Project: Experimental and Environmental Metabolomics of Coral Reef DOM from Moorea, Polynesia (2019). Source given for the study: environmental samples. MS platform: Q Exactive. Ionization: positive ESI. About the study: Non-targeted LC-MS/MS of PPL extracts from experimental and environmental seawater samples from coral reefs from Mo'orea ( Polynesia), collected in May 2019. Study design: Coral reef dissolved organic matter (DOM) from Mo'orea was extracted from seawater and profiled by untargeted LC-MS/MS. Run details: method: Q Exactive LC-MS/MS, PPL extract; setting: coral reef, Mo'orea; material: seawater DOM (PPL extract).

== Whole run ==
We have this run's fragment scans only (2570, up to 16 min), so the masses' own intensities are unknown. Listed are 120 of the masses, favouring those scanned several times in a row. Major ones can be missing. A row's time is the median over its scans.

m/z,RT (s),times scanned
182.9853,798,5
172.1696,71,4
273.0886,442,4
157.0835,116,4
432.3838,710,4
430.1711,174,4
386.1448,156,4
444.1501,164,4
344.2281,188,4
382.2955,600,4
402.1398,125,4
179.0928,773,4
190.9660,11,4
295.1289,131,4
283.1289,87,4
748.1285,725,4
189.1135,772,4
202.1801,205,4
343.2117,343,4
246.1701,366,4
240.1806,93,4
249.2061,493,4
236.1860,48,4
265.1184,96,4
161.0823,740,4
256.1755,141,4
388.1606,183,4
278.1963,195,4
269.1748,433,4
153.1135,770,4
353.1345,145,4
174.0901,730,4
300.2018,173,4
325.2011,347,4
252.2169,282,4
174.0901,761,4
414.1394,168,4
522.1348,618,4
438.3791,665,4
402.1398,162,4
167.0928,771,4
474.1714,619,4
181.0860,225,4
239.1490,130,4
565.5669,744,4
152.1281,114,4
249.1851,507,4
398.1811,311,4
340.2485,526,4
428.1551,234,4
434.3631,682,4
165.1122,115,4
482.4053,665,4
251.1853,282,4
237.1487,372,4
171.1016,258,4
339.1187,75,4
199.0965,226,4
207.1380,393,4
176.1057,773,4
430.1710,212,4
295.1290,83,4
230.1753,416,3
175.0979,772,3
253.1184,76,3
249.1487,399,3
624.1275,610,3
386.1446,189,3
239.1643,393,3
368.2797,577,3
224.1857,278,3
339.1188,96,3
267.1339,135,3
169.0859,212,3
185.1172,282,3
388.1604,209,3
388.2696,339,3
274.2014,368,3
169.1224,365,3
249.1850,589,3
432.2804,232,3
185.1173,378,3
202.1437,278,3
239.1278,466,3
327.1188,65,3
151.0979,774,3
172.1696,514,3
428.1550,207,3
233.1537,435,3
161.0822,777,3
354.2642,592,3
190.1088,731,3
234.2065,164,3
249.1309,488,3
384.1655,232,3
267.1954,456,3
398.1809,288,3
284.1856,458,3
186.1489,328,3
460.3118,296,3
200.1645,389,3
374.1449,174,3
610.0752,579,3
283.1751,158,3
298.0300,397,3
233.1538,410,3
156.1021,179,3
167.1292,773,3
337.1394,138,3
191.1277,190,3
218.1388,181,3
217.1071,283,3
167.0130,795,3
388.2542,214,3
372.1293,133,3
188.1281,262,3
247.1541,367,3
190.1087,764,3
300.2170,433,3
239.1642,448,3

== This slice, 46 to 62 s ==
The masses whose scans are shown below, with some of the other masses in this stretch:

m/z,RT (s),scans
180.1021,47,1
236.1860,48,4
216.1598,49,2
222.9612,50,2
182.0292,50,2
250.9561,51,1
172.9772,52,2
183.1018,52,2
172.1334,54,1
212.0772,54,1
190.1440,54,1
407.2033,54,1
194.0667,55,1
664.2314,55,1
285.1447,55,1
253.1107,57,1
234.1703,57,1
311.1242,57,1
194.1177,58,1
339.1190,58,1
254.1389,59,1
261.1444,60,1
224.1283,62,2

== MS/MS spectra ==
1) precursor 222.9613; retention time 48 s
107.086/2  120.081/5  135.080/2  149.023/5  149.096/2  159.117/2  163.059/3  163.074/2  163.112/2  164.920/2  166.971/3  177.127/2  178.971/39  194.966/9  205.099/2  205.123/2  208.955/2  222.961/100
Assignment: Losses from the precursor: CO to 194.966, CO2 to 178.971. Formula: undetermined. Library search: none.

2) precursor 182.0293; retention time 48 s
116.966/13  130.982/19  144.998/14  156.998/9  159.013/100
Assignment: Likely inorganic or metal-containing ion. This scan alone may not settle the call.

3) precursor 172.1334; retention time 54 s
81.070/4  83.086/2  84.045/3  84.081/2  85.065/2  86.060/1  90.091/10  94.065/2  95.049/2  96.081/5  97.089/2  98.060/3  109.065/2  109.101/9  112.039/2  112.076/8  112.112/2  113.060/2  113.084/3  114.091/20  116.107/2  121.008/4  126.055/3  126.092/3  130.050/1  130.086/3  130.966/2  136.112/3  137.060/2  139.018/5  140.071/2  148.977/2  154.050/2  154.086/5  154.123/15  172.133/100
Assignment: Ion formula C9H18NO2+; adduct and structure open. Possibly formed in the source.
Peaks: 81.070 C6H9+; 83.086 C6H11+; 84.045 C4H6NO+; 84.081 C5H10N+; 85.065 C5H9O+; 86.060 C4H8NO+; 90.091 C4H12NO+; 94.065 C6H8N+; 95.049 C6H7O+; 96.081 C6H10N+; 98.060 C5H8NO+; 109.065 C7H9O+; 109.101 C8H13+; 112.076 C6H10NO+; 112.112 C7H14N+; 113.060 C6H9O2+; 114.091 C6H12NO+; 116.107 C6H14NO+; 126.092 C7H12NO+; 130.086 C6H12NO2+; 136.112 C9H14N+; 154.123 C9H16NO+; 172.133 precursor

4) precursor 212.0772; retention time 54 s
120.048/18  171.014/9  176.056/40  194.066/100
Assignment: Tentative composition C6H14NO7+. Another ion of the same compound would help confirm this.
Peaks: 176.056 C6H10NO5+; 194.066 C6H12NO6+

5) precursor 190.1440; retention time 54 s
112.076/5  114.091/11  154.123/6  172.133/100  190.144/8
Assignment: Ion C9H20NO3+, likely [M+H]+ of C9H19NO3; structure open.
Peaks: 112.076 C6H10NO+; 114.091 C6H12NO+; 154.123 C9H16NO+; 172.133 C9H18NO2+; 190.144 precursor

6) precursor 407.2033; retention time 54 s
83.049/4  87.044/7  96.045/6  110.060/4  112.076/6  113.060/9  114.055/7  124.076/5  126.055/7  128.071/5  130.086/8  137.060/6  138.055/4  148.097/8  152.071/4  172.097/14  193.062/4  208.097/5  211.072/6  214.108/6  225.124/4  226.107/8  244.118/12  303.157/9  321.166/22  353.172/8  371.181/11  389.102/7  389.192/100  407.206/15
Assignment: Losses from the precursor: H2O to 389.192. Candidate ion formulas, none certain: C17H31N2O9+ 0.59. The first would be C17H30N2O9 as [M+H]+. Under C17H31N2O9+: fragments: 389.192 C17H29N2O8+, 371.181 C17H27N2O7+, 353.172 C17H25N2O6+, 321.166 C13H25N2O7+, 244.118 C11H18NO5+, 226.107 C11H16NO4+, 225.124 C11H17N2O3+, 214.108 C10H16NO4+, 211.072 C9H11N2O4+, 208.097 C11H14NO3+, 193.062 C9H9N2O3+, 172.097 C8H14NO3+, 152.071 C8H10NO2+, 148.097 C6H14NO3+, 138.055 C7H8NO2+, 137.060 C8H9O2+, 130.086 C6H12NO2+, 128.071 C6H10NO2+, 126.055 C6H8NO2+, 124.076 C7H10NO+, 114.055 C5H8NO2+, 113.060 C6H9O2+, 112.076 C6H10NO+, 110.060 C6H8NO+, 96.045 C5H6NO+, 87.044 C4H7O2+, 83.049 C5H7O+. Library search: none.

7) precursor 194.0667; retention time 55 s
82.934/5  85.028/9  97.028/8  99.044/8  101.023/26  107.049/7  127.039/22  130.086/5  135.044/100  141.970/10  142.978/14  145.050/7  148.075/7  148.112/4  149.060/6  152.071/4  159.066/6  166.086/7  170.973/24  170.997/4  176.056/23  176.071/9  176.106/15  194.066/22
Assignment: Tentative composition C6H12NO6+. This scan alone may not settle the call.

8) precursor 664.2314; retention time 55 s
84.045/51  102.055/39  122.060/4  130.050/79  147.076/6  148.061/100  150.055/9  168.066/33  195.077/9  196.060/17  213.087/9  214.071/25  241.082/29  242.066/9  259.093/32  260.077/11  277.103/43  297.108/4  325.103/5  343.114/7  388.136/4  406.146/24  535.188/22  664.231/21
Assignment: Ion C25H38N5O16+, likely [M+H]+ of C25H37N5O16; structure open. Likely class: Carboxylic acids and derivatives.
Peaks: 84.045 C4H6NO+; 102.055 C4H8NO2+; 122.060 C7H8NO+; 130.050 C5H8NO3+; 147.076 C5H11N2O3+; 148.061 C5H10NO4+; 150.055 C8H8NO2+; 168.066 C8H10NO3+; 195.077 C9H11N2O3+; 196.060 C9H10NO4+; 213.087 C9H13N2O4+; 214.071 C9H12NO5+; 241.082 C10H13N2O5+; 242.066 C10H12NO6+; 259.093 C10H15N2O6+; 260.077 C10H14NO7+; 277.103 C10H17N2O7+; 297.108 C13H17N2O6+; 325.103 C14H17N2O7+; 343.114 C14H19N2O8+; 388.136 C15H22N3O9+; 406.146 C15H24N3O10+; 535.188 C20H31N4O13+; 664.231 precursor
Possible structures for C25H37N5O16 [M+H]+ (probability): 0.23 gamma-Glu-gamma-Glu-gamma-Glu-gamma-Glu-Glu, NC(CCC(=O)NC(CCC(=O)NC(CCC(=O)NC(CCC(=O)NC(CCC(=O)O)C(=O)O)C(=O)O)C(=O)O)C(=O)O)C(=O)O; 0.06 NC(CCC(=O)NC(CCC(=O)O)C(=O)NC(CCC(=O)NC(CCC(=O)NC(CCC(=O)O)C(=O)O)C(=O)O)C(=O)O)C(=O)O; 0.04 NC(CCC(=O)NC(CCC(=O)NC(CCC(=O)O)C(=O)NC(CCC(=O)NC(CCC(=O)O)C(=O)O)C(=O)O)C(=O)O)C(=O)O; 0.04 NC(CCC(=O)NC(CCC(=O)NC(CCC(=O)O)C(=O)NC(CCC(=O)O)C(=O)NC(CCC(=O)O)C(=O)O)C(=O)O)C(=O)O; 0.63 not listed

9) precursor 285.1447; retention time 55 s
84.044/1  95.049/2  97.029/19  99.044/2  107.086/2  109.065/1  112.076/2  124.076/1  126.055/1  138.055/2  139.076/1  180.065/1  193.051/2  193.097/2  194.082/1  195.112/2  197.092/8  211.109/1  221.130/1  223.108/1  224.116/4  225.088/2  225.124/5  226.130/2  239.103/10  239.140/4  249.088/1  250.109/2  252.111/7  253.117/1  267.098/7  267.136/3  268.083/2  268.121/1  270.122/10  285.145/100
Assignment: Ion C13H21N2O5+, likely [M+H]+ of C13H20N2O5; structure open.
Peaks: 84.044 C4H6NO+; 95.049 C6H7O+; 97.029 C5H5O2+; 99.044 C5H7O2+; 107.086 C8H11+; 109.065 C7H9O+; 112.076 C6H10NO+; 124.076 C7H10NO+; 126.055 C6H8NO2+; 138.055 C7H8NO2+; 139.076 C8H11O2+; 180.065 C9H10NO3+; 193.097 C10H13N2O2+; 194.082 C10H12NO3+; 195.112 C10H15N2O2+; 197.092 C9H13N2O3+; 223.108 C11H15N2O3+; 224.116 C11H16N2O3+•; 225.088 C10H13N2O4+; 225.124 C11H17N2O3+; 239.103 C11H15N2O4+; 239.140 C12H19N2O3+; 252.111 C12H16N2O4+•; 270.122 C12H18N2O5+•; 285.145 precursor
Possible structures for C13H20N2O5 [M+H]+ (probability): 0.30 Palythene, CC=CNC1=C(OC)C(=NCC(=O)O)CC(O)(CO)C1; 0.70 not listed

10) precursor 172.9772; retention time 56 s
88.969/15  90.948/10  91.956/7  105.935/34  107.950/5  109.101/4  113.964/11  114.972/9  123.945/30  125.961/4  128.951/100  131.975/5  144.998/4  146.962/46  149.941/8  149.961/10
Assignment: Likely inorganic or metal-containing ion.

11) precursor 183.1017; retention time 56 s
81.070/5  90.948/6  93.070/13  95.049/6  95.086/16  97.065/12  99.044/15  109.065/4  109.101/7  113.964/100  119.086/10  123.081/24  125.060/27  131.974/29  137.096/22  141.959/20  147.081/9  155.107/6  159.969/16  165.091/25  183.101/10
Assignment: Ion C10H15O3+, likely [M+H]+ of C10H14O3; structure open.

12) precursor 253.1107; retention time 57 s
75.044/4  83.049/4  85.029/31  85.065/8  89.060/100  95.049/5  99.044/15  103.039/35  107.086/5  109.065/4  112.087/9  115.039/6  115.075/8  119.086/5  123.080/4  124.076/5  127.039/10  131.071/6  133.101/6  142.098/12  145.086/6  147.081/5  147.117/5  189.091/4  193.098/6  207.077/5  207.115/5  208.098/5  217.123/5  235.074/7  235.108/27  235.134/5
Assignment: Low-mass fragments fit 147.117 C11H15+, 145.086 C7H13O3+, 142.098 C6H12N3O+, 133.101 C10H13+, 131.071 C6H11O3+, 115.075 C6H11O2+, 112.087 C5H10N3+, 107.086 C8H11+, 103.039 C4H7O3+, 89.060 C4H9O2+, 85.065 C5H9O+. Commonly read as 89.060 (polyethylene glycol unit), though other structures fit. Candidate ion formulas, none certain: C10H21O5S+ 0.13. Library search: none.

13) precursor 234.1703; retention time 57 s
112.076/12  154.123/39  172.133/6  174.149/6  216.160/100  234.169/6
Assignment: Ion C11H24NO4+, likely [M+H]+ of C11H23NO4; structure open.
Peaks: 112.076 C6H10NO+; 154.123 C9H16NO+; 172.133 C9H18NO2+; 174.149 C9H20NO2+; 216.160 C11H22NO3+; 234.169 precursor

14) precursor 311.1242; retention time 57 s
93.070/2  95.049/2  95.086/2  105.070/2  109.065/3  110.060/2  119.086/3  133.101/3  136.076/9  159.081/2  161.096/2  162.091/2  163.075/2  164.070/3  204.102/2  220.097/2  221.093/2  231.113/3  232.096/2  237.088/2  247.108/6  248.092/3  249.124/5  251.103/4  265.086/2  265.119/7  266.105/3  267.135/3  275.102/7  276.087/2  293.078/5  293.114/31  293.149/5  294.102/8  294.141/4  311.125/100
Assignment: Ion C14H19N2O6+, likely [M+H]+ of C14H18N2O6; structure open.
Peaks: 93.070 C7H9+; 95.049 C6H7O+; 95.086 C7H11+; 105.070 C8H9+; 109.065 C7H9O+; 110.060 C6H8NO+; 119.086 C9H11+; 133.101 C10H13+; 136.076 C8H10NO+; 159.081 C11H11O+; 161.096 C11H13O+; 162.091 C10H12NO+; 163.075 C10H11O2+; 164.070 C9H10NO2+; 204.102 C12H14NO2+; 220.097 C12H14NO3+; 221.093 C11H13N2O3+; 231.113 C13H15N2O2+; 232.096 C13H14NO3+; 247.108 C13H15N2O3+; 248.092 C13H14NO4+; 249.124 C13H17N2O3+; 251.103 C12H15N2O4+; 265.119 C13H17N2O4+; 267.135 C13H19N2O4+; 275.102 C14H15N2O4+; 276.087 C14H14NO5+; 293.114 C14H17N2O5+; 311.125 precursor

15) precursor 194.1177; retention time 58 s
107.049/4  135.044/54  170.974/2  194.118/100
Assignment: Ion formula C11H16NO2+; adduct and structure open.
Peaks: 107.049 C7H7O+; 135.044 C8H7O2+; 194.118 precursor

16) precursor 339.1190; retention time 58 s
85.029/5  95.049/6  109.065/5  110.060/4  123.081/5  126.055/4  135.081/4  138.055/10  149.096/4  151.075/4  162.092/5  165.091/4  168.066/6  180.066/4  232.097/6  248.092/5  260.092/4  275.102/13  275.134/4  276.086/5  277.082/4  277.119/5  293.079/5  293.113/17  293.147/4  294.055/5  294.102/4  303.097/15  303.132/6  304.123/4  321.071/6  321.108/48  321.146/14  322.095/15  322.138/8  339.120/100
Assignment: Ion formula C15H19N2O7+; adduct and structure open.
Peaks: 85.029 C4H5O2+; 95.049 C6H7O+; 109.065 C7H9O+; 110.060 C6H8NO+; 123.081 C8H11O+; 126.055 C6H8NO2+; 135.081 C9H11O+; 138.055 C7H8NO2+; 149.096 C10H13O+; 151.075 C9H11O2+; 162.092 C10H12NO+; 165.091 C10H13O2+; 168.066 C8H10NO3+; 180.066 C9H10NO3+; 232.097 C13H14NO3+; 248.092 C13H14NO4+; 260.092 C14H14NO4+; 276.086 C14H14NO5+; 277.082 C13H13N2O5+; 277.119 C14H17N2O4+; 293.113 C14H17N2O5+; 303.097 C15H15N2O5+; 321.108 C15H17N2O6+; 339.120 precursor

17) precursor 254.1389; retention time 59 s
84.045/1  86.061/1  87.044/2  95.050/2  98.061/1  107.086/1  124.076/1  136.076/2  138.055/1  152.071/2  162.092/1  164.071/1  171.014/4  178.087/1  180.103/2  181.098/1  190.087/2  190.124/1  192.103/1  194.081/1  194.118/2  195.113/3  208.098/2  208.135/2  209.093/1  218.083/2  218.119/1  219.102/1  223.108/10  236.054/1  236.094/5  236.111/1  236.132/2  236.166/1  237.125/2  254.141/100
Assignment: Losses from the precursor: H2O + NH3 to 219.102, 2 H2O to 218.119, C2H6O to 208.098, C2H4O2 to 194.118. Low-mass fragments fit 152.071 C8H10NO2+, 138.055 C7H8NO2+, 136.076 C8H10NO+, 124.076 C7H10NO+, 95.050 C6H7O+, 87.044 C4H7O2+, 86.061 C4H8NO+, 84.045 C4H6NO+. Commonly read as 136.076 (tyrosine immonium), though other structures fit. Formula: undetermined. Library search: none.

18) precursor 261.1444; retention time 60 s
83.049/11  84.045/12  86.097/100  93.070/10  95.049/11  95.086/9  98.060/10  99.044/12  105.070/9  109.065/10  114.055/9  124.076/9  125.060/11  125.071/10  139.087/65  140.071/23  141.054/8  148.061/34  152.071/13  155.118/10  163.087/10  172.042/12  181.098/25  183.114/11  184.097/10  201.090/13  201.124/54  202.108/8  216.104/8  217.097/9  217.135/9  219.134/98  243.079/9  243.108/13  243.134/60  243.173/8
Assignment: Ion C11H21N2O5+, likely [M+H]+ of C11H20N2O5; structure open.
Peaks: 83.049 C5H7O+; 84.045 C4H6NO+; 86.097 C5H12N+; 93.070 C7H9+; 95.049 C6H7O+; 95.086 C7H11+; 98.060 C5H8NO+; 99.044 C5H7O2+; 105.070 C8H9+; 109.065 C7H9O+; 114.055 C5H8NO2+; 124.076 C7H10NO+; 125.060 C7H9O2+; 125.071 C6H9N2O+; 139.087 C7H11N2O+; 140.071 C7H10NO2+; 141.054 C7H9O3+; 148.061 C5H10NO4+; 152.071 C8H10NO2+; 155.118 C8H15N2O+; 163.087 C9H11N2O+; 181.098 C9H13N2O2+; 183.114 C9H15N2O2+; 184.097 C9H14NO3+; 201.124 C9H17N2O3+; 202.108 C9H16NO4+; 219.134 C9H19N2O4+; 243.134 C11H19N2O4+

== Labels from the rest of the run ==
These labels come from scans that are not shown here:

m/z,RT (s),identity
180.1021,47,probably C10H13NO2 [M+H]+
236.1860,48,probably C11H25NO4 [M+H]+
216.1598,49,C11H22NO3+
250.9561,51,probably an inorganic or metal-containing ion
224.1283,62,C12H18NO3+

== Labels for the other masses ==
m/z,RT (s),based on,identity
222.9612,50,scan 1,no label
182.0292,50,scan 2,probably an inorganic or metal-containing ion
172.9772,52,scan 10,probably an inorganic or metal-containing ion
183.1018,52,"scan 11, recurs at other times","probably C10H14O3 [M+H]+ (perhaps background, or a peak's tail)"
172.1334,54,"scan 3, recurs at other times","C9H18NO2+ (perhaps background, or a peak's tail)"
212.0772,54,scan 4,tentatively C6H14NO7+
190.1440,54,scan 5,probably C9H19NO3 [M+H]+
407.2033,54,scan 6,no label
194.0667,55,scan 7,tentatively C6H12NO6+
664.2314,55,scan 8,probably C25H37N5O16 [M+H]+
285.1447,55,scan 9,probably C13H20N2O5 [M+H]+
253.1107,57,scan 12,no label
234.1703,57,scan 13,probably C11H23NO4 [M+H]+
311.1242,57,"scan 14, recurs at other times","probably C14H18N2O6 [M+H]+ (perhaps background, or a peak's tail)"
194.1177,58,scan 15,C11H16NO2+
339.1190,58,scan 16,C15H19N2O7+
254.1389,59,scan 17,no label
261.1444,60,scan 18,probably C11H20N2O5 [M+H]+